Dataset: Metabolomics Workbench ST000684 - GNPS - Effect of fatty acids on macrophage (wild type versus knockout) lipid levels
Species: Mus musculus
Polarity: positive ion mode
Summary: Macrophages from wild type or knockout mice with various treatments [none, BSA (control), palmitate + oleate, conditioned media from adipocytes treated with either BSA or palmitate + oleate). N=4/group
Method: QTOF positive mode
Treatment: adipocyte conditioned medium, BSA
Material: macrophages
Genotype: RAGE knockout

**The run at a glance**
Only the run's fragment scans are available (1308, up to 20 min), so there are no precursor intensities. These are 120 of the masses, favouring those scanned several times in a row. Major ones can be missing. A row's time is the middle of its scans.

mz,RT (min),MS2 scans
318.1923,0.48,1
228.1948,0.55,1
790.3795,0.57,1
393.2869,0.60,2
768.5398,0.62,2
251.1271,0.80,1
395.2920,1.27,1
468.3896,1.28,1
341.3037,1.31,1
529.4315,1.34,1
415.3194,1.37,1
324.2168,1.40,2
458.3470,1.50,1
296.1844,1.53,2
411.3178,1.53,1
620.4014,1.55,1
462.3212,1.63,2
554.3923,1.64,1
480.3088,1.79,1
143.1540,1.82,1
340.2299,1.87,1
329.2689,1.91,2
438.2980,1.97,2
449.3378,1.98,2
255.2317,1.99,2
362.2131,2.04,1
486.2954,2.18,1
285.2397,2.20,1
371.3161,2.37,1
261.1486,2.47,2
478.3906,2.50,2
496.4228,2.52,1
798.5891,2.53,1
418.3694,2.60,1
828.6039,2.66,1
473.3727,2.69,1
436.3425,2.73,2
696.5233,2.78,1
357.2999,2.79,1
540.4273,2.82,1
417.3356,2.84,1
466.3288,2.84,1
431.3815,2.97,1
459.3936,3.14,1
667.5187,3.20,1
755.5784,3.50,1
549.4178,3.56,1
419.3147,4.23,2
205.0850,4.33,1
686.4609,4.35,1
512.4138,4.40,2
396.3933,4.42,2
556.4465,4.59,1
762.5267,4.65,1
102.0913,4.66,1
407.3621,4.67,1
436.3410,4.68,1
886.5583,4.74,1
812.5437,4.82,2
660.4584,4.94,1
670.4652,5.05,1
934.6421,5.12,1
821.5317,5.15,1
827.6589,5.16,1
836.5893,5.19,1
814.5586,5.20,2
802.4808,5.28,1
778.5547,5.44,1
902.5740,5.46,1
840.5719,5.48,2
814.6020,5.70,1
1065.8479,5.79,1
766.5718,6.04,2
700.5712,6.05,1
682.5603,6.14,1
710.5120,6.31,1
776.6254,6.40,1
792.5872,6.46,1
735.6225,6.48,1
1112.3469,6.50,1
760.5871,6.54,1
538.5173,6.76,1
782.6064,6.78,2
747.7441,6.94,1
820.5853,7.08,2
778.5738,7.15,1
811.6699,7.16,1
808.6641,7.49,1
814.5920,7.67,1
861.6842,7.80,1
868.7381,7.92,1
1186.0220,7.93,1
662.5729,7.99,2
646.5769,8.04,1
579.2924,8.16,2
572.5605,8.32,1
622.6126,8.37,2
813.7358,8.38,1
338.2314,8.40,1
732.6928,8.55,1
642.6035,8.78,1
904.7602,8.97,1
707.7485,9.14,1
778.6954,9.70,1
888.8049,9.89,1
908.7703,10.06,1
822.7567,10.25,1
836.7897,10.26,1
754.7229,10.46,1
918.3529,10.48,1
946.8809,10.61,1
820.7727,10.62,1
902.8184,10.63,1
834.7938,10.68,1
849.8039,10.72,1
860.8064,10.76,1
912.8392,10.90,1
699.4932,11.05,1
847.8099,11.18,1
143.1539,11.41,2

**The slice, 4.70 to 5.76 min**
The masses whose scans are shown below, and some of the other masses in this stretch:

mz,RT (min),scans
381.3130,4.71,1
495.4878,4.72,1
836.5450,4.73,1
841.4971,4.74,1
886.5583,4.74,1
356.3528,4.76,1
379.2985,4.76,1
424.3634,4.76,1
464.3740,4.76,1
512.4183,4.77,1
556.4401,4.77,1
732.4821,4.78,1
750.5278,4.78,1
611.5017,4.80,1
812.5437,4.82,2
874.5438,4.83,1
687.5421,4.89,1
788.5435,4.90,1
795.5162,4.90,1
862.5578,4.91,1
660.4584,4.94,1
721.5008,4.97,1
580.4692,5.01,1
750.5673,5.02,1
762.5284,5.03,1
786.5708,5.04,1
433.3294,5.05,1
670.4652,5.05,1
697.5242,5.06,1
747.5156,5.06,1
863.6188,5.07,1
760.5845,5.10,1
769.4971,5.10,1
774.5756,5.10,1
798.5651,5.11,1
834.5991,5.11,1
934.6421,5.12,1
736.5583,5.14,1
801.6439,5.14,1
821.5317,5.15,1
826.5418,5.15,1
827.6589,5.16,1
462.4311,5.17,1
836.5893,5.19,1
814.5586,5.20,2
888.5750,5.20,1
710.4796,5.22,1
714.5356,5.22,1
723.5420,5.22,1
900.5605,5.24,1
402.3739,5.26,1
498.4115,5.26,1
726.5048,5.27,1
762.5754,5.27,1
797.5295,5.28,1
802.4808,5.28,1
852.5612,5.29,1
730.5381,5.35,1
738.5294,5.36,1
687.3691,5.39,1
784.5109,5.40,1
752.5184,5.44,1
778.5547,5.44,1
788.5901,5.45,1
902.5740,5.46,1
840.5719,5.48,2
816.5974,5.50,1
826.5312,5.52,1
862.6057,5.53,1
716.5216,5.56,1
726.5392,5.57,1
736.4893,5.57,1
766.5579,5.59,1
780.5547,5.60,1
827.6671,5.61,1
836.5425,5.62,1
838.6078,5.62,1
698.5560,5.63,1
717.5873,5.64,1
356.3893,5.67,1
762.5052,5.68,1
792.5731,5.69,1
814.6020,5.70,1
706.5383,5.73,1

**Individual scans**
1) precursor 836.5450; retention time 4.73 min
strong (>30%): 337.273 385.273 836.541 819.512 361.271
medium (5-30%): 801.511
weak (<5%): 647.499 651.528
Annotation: Ion C46H79NO10P+, likely [M+NH4]+ of C46H75O10P; structure open.
Peak formulas, by exact mass:
836.541 = precursor
819.512 = C46H76O10P+ (NH3 lost)
361.271 = C23H37O3+
337.273 = C21H37O3+

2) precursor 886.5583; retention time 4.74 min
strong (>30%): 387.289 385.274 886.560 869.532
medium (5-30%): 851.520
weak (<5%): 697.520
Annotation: Ion C50H81NO10P+, likely [M+NH4]+ of C50H77O10P; structure open. Class: Glycerophospholipids.
Peak formulas, by exact mass:
886.560 = precursor
869.532 = C50H78O10P+ (NH3 lost)
851.520 = C50H76O9P+ (H2O + NH3 lost)
387.289 = C25H39O3+
385.274 = C25H37O3+

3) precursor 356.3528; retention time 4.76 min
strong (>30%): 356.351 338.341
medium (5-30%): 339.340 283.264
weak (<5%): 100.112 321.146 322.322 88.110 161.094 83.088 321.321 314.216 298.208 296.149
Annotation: Composition C22H46NO2+; not identified further.
Ranked candidates for C22H45NO2 [M+H]+:
0.10 2-(diethylamino)ethyl hexadecanoate, CCCCCCCCCCCCCCCC(=O)OCCN(CC)CC
0.90 something else
Peak formulas, by exact mass:
356.351 = precursor
338.341 = C22H44NO+ (H2O lost)
283.264 = C18H35O2+ (C4H11N lost)
100.112 = C6H14N+

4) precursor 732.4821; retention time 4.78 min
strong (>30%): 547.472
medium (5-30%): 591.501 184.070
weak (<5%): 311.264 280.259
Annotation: [M+H]+ of PS 32:2, C38H70NO10P (rule-based lipid annotation).
Peak formulas, by exact mass:
591.501 = C37H67O5+ (CH4NO5P lost)
547.472 = C35H63O4+ (C3H8NO6P lost)

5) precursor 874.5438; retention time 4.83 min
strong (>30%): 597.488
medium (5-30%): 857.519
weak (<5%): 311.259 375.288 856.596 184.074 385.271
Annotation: PI 36:5, C45H77O13P, [M+NH4]+; phosphatidylinositol by its class-specific fragments.
Peak formulas, by exact mass:
857.519 = C45H78O13P+ (NH3 lost)
375.288 = C24H39O3+
311.259 = C19H35O3+

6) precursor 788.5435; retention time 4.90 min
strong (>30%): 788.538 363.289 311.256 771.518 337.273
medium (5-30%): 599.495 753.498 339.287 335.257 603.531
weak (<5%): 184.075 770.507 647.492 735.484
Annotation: Ion C42H79NO10P+, likely [M+NH4]+ of C42H75O10P; structure open.
Peak formulas, by exact mass:
788.538 = precursor
771.518 = C42H76O10P+ (NH3 lost)
603.531 = C39H71O4+ (C3H8NO6P lost)
363.289 = C23H39O3+
339.287 = C21H39O3+
337.273 = C21H37O3+
335.257 = C21H35O3+
311.256 = C19H35O3+
184.075 = C12H10NO+

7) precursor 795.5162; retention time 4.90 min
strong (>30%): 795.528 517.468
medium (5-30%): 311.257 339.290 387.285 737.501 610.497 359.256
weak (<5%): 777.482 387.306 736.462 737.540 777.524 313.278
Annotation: Tentative composition C44H76O10P+. A better scan would help confirm this.

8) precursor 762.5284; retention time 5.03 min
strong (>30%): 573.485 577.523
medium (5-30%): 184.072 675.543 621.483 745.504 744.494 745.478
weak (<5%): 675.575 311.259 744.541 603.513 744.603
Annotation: Composition C40H77NO10P+; not identified further. Class: Glycerophospholipids.
Peak formulas, by exact mass:
745.504 = C40H74O10P+ (NH3 lost)
621.483 = C34H70O7P+ (C6H7NO3 lost)
573.485 = C37H65O4+
184.072 = C5H15NO4P+

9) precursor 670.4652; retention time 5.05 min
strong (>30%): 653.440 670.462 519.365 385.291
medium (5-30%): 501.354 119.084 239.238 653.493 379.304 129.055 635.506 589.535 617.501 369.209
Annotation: Tentative composition C40H64NO7+.
Peak formulas, by exact mass:
670.462 = precursor
653.440 = C40H61O7+ (NH3 lost)
519.365 = C31H51O6+ (C9H13NO lost)
501.354 = C31H49O5+ (C9H15NO2 lost)
379.304 = C20H43O6+
239.238 = C16H31O+
129.055 = C6H9O3+

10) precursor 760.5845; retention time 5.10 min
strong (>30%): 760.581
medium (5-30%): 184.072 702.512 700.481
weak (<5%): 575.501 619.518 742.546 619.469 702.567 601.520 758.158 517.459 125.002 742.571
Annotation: phosphatidylcholine; PC 34:1; C42H82NO8P; [M+H]+. Only the total of carbons and double bonds is known.
Peak formulas, by exact mass:
760.581 = precursor
742.546 = C42H79O8P+•
619.518 = C39H72O3P+
619.469 = C34H68O7P+ (C8H15NO lost)
601.520 = C39H69O4+
575.501 = C37H67O4+
517.459 = C34H61O3+
184.072 = C5H15NO4P+

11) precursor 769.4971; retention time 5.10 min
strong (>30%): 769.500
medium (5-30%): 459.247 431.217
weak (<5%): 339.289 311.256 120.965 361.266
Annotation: Ion C40H75NaO10P+, likely [M+Na]+ of C40H75O10P; structure open. Class: Glycerophospholipids.
Peak formulas, by exact mass:
769.500 = precursor
459.247 = C21H41NaO7P+
339.289 = C21H39O3+

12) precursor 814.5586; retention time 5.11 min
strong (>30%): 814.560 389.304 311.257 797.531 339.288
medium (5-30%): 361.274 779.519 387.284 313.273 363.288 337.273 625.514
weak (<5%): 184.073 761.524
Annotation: Ion C44H81NO10P+, likely [M+NH4]+ of C44H77O10P; structure open. Class: Glycerophospholipids.
Peak formulas, by exact mass:
814.560 = precursor
797.531 = C44H78O10P+ (NH3 lost)
779.519 = C44H76O9P+ (H2O + NH3 lost)
389.304 = C25H41O3+
363.288 = C23H39O3+
361.274 = C23H37O3+
339.288 = C21H39O3+
337.273 = C21H37O3+
313.273 = C19H37O3+
311.257 = C19H35O3+
184.073 = C5H15NO4P+

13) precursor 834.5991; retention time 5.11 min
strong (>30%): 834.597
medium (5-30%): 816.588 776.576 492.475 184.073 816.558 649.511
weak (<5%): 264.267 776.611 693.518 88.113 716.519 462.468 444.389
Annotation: Lipid: PC 40:6 (C48H84NO8P, [M+H]+). Only the total of carbons and double bonds is known.
Peak formulas, by exact mass:
834.597 = precursor
816.588 = C48H83NO7P+ (H2O lost)
693.518 = C41H74O6P+ (C7H11NO2 lost)
492.475 = C32H62NO2+
462.468 = C31H60NO+
264.267 = C18H34N+
184.073 = C5H15NO4P+
88.113 = C5H14N+

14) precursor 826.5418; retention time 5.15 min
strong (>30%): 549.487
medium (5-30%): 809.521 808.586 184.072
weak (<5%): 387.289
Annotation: [M+NH4]+ of PI 32:1, C41H77O13P (rule-based lipid annotation).
Peak formulas, by exact mass:
809.521 = C41H78O13P+ (NH3 lost)
549.487 = C35H65O4+

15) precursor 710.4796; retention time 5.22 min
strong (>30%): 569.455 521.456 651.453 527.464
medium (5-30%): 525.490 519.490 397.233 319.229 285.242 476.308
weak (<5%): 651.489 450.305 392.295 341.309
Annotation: Lipid: PE 34:5 (C39H68NO8P, [M+H]+). Only the total of carbons and double bonds is known.
Peak formulas, by exact mass:
569.455 = C37H61O4+ (C2H8NO4P lost)
527.464 = C32H63O5+ (C7H6NO3P lost)
521.456 = C33H61O4+ (C6H8NO4P lost)
519.490 = C38H63+ (CH6NO8P lost)
397.233 = C18H38O7P+
285.242 = C17H33O3+

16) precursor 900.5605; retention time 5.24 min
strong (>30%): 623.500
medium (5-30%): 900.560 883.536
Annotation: phosphatidylinositol; PI 38:6; C47H79O13P; [M+NH4]+.
Peak formulas, by exact mass:
900.560 = precursor
883.536 = C47H80O13P+ (NH3 lost)

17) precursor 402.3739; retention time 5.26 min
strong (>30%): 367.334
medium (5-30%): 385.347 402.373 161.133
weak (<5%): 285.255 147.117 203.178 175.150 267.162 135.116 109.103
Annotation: Composition C27H48NO+; not identified further. Class: Steroids and steroid derivatives.
Peak formulas, by exact mass:
402.373 = precursor
385.347 = C27H45O+ (NH3 lost)
367.334 = C27H43+ (H2O + NH3 lost)
203.178 = C15H23+ (C12H25NO lost)
161.133 = C12H17+
147.117 = C11H15+

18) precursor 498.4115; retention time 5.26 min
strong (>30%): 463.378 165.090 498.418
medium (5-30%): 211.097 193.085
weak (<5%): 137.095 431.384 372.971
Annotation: Ion C29H56NO5+, likely [M+NH4]+ of C29H52O5; structure open.
Peak formulas, by exact mass:
498.418 = precursor
463.378 = C29H51O4+ (H2O + NH3 lost)
211.097 = C11H15O4+
193.085 = C11H13O3+
165.090 = C10H13O2+

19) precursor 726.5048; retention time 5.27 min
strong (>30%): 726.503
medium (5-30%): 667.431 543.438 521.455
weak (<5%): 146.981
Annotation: [M+Na]+ of PC 30:1, C38H74NO8P.
Peak formulas, by exact mass:
726.503 = precursor
667.431 = C35H65NaO8P+ (C3H9N lost)
146.981 = C2H5NaO4P+

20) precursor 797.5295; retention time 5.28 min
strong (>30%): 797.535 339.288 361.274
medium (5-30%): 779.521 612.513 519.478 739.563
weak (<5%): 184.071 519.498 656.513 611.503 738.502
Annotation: Elutes with scan 12, and the two masses fit one molecule, C44H77O10P, as [M+NH4]+ there and [M+H]+ here. The ion is then C44H78O10P+.
Peak formulas, by exact mass:
797.535 = precursor
779.521 = C44H76O9P+ (H2O lost)
519.478 = C34H63O3+
361.274 = C23H37O3+
339.288 = C21H39O3+

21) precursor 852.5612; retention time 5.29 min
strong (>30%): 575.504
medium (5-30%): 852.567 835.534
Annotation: Ion C43H83NO13P+, likely [M+NH4]+ of C43H79O13P; structure open. Class: Glycerophospholipids.
Peak formulas, by exact mass:
852.567 = precursor
835.534 = C43H80O13P+ (NH3 lost)
575.504 = C37H67O4+

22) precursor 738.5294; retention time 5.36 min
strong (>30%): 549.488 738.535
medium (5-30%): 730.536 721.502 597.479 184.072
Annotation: [M+NH4]+ of PG 32:1, C38H73O10P (rule-based lipid annotation).
Peak formulas, by exact mass:
738.535 = precursor
721.502 = C38H74O10P+ (NH3 lost)
549.488 = C35H65O4+

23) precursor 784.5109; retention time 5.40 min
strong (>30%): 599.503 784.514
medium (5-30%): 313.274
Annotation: Composition C42H75NO10P+; not identified further. Class: Glycerophospholipids.
Peak formulas, by exact mass:
784.514 = precursor
599.503 = C39H67O4+ (C3H8NO6P lost)
313.274 = C19H37O3+

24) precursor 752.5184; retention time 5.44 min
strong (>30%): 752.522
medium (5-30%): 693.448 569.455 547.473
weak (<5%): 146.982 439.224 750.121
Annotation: Ion C40H76NNaO8P+, likely [M+Na]+ of C40H76NO8P; structure open.
Peak formulas, by exact mass:
752.522 = precursor
693.448 = C37H67NaO8P+ (C3H9N lost)
547.473 = C35H63O4+
146.982 = C2H5NaO4P+

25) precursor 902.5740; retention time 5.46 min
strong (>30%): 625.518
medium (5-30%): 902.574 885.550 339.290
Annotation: Ion C47H85NO13P+, likely [M+NH4]+ of C47H81O13P; structure open. Class: Glycerophospholipids.
Peak formulas, by exact mass:
902.574 = precursor
885.550 = C47H82O13P+ (NH3 lost)
339.290 = C21H39O3+

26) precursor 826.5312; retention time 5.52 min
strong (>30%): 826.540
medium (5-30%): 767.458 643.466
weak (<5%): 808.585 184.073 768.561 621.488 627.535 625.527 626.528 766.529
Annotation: Ion C46H78NNaO8P+, likely [M+Na]+ of C46H78NO8P; structure open.
Peak formulas, by exact mass:
826.540 = precursor
767.458 = C43H69NaO8P+ (C3H9N lost)

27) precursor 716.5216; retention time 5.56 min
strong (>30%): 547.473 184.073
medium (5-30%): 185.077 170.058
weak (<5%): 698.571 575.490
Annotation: Composition C39H75NO8P+; not identified further. Class: Glycerophospholipids.
Peak formulas, by exact mass:
547.473 = C35H63O4+ (C4H12NO4P lost)
184.073 = C5H15NO4P+
170.058 = C4H13NO4P+

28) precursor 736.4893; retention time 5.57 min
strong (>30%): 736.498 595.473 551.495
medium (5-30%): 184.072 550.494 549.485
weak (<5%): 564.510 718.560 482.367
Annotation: The ion is best explained as C41H71NO8P+.
Peak formulas, by exact mass:
736.498 = precursor
595.473 = C39H63O4+ (C2H8NO4P lost)
549.485 = C35H65O4+ (C6H6NO4P lost)
184.072 = C5H15NO4P+

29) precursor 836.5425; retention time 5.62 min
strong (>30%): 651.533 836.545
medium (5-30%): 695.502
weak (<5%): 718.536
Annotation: phosphatidylserine; PS 40:6; C46H78NO10P; [M+H]+.
Peak formulas, by exact mass:
836.545 = precursor
695.502 = C40H72O7P+ (C6H7NO3 lost)

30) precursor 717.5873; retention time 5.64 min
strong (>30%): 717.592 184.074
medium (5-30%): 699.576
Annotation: [M+H]+ of SM 35:1;O2, C40H81N2O6P.
Peak formulas, by exact mass:
717.592 = precursor
699.576 = C40H80N2O5P+ (H2O lost)
184.074 = C5H15NO4P+

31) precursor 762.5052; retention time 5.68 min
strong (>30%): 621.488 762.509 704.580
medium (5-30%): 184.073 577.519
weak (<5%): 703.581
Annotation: Composition C43H73NO8P+; not identified further. Class: Glycerophospholipids.
Peak formulas, by exact mass:
762.509 = precursor
621.488 = C41H65O4+ (C2H8NO4P lost)
577.519 = C37H69O4+ (C6H4NO4P lost)
184.073 = C5H15NO4P+

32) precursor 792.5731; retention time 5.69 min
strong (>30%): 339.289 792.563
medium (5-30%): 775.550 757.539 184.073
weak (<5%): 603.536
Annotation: Ion C42H83NO10P+, likely [M+NH4]+ of C42H79O10P; structure open.
Peak formulas, by exact mass:
775.550 = C42H80O10P+ (NH3 lost)
757.539 = C42H78O9P+ (H2O + NH3 lost)
339.289 = C21H39O3+
184.073 = C5H15NO4P+

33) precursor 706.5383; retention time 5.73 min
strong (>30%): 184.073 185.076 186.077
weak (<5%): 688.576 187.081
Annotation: Level 3: PC 30:0 | C38H76NO8P | [M+H]+.
Peak formulas, by exact mass:
184.073 = C5H15NO4P+

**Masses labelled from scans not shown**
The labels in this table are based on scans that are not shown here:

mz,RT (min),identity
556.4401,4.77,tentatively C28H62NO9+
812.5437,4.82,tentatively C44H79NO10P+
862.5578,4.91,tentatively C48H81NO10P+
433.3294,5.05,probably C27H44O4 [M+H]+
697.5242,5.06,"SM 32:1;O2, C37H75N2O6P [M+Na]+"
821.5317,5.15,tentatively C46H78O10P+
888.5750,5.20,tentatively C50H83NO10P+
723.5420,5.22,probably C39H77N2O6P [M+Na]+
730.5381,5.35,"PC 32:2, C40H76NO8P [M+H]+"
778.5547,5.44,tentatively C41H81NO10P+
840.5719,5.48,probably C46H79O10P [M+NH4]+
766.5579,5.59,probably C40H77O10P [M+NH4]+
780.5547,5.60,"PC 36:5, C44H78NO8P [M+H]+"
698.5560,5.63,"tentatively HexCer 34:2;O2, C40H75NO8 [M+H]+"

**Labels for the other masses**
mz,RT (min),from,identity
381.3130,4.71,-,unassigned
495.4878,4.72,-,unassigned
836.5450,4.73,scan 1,probably C46H75O10P [M+NH4]+
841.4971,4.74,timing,probably [M+Na]+ of the molecule that gives 836.5450 (C46H75O10P)
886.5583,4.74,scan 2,probably C50H77O10P [M+NH4]+
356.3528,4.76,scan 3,C22H46NO2+
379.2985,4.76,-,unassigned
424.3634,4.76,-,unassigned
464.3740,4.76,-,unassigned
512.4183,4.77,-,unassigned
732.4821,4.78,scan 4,"PS 32:2, C38H70NO10P [M+H]+"
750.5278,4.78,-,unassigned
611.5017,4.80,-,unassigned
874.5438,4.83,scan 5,"PI 36:5, C45H77O13P [M+NH4]+"
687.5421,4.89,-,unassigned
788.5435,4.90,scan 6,probably C42H75O10P [M+NH4]+
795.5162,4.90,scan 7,tentatively C44H76O10P+
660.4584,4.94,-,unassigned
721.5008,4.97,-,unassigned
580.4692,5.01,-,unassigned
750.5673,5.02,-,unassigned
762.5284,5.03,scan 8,C40H77NO10P+
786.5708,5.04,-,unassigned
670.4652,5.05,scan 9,tentatively C40H64NO7+
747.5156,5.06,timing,probably [M+H]+ of the molecule that gives 769.4971 (C40H75O10P)
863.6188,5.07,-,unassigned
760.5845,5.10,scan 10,"PC 34:1, C42H82NO8P [M+H]+"
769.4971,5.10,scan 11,probably C40H75O10P [M+Na]+
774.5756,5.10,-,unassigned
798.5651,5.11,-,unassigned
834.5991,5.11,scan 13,"PC 40:6, C48H84NO8P [M+H]+"
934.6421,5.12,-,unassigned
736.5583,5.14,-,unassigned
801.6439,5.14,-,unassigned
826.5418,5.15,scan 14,"PI 32:1, C41H77O13P [M+NH4]+"
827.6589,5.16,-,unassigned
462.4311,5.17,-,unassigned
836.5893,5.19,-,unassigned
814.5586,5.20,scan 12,probably C44H77O10P [M+NH4]+
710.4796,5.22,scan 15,"PE 34:5, C39H68NO8P [M+H]+"
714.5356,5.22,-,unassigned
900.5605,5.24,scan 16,"PI 38:6, C47H79O13P [M+NH4]+"
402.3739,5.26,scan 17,C27H48NO+
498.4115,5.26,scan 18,probably C29H52O5 [M+NH4]+
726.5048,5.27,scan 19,"PC 30:1, C38H74NO8P [M+Na]+"
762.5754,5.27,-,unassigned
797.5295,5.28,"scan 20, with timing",probably [M+H]+ of the molecule that gives 814.5586 (C44H77O10P)
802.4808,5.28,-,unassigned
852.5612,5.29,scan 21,probably C43H79O13P [M+NH4]+
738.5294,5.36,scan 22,"PG 32:1 or its isomer BMP, C38H73O10P [M+NH4]+"
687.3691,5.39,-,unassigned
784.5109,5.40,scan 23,C42H75NO10P+
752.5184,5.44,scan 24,probably C40H76NO8P [M+Na]+
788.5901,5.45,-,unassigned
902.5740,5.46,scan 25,probably C47H81O13P [M+NH4]+
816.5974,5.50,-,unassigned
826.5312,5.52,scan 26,probably C46H78NO8P [M+Na]+
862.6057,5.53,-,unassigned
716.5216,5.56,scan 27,C39H75NO8P+
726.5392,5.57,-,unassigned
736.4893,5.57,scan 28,C41H71NO8P+
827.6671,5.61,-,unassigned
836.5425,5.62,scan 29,"PS 40:6, C46H78NO10P [M+H]+"
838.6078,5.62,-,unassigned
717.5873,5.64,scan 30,"SM 35:1;O2, C40H81N2O6P [M+H]+"
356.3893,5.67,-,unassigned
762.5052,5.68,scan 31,C43H73NO8P+
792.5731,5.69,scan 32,probably C42H79O10P [M+NH4]+
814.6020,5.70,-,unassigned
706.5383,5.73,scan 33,"PC 30:0, C38H76NO8P [M+H]+"

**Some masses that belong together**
- At 4.73 min, 2 masses probably come from one molecule, C46H75O10P: 836.5450 [M+NH4]+ and 841.4971 [M+Na]+.
- At 5.10 min, 2 masses probably come from one molecule, C40H75O10P: 769.4971 [M+Na]+ and 747.5156 [M+H]+.
- At 5.20 min, 2 masses probably come from one molecule, C44H77O10P: 814.5586 [M+NH4]+ and 797.5295 [M+H]+.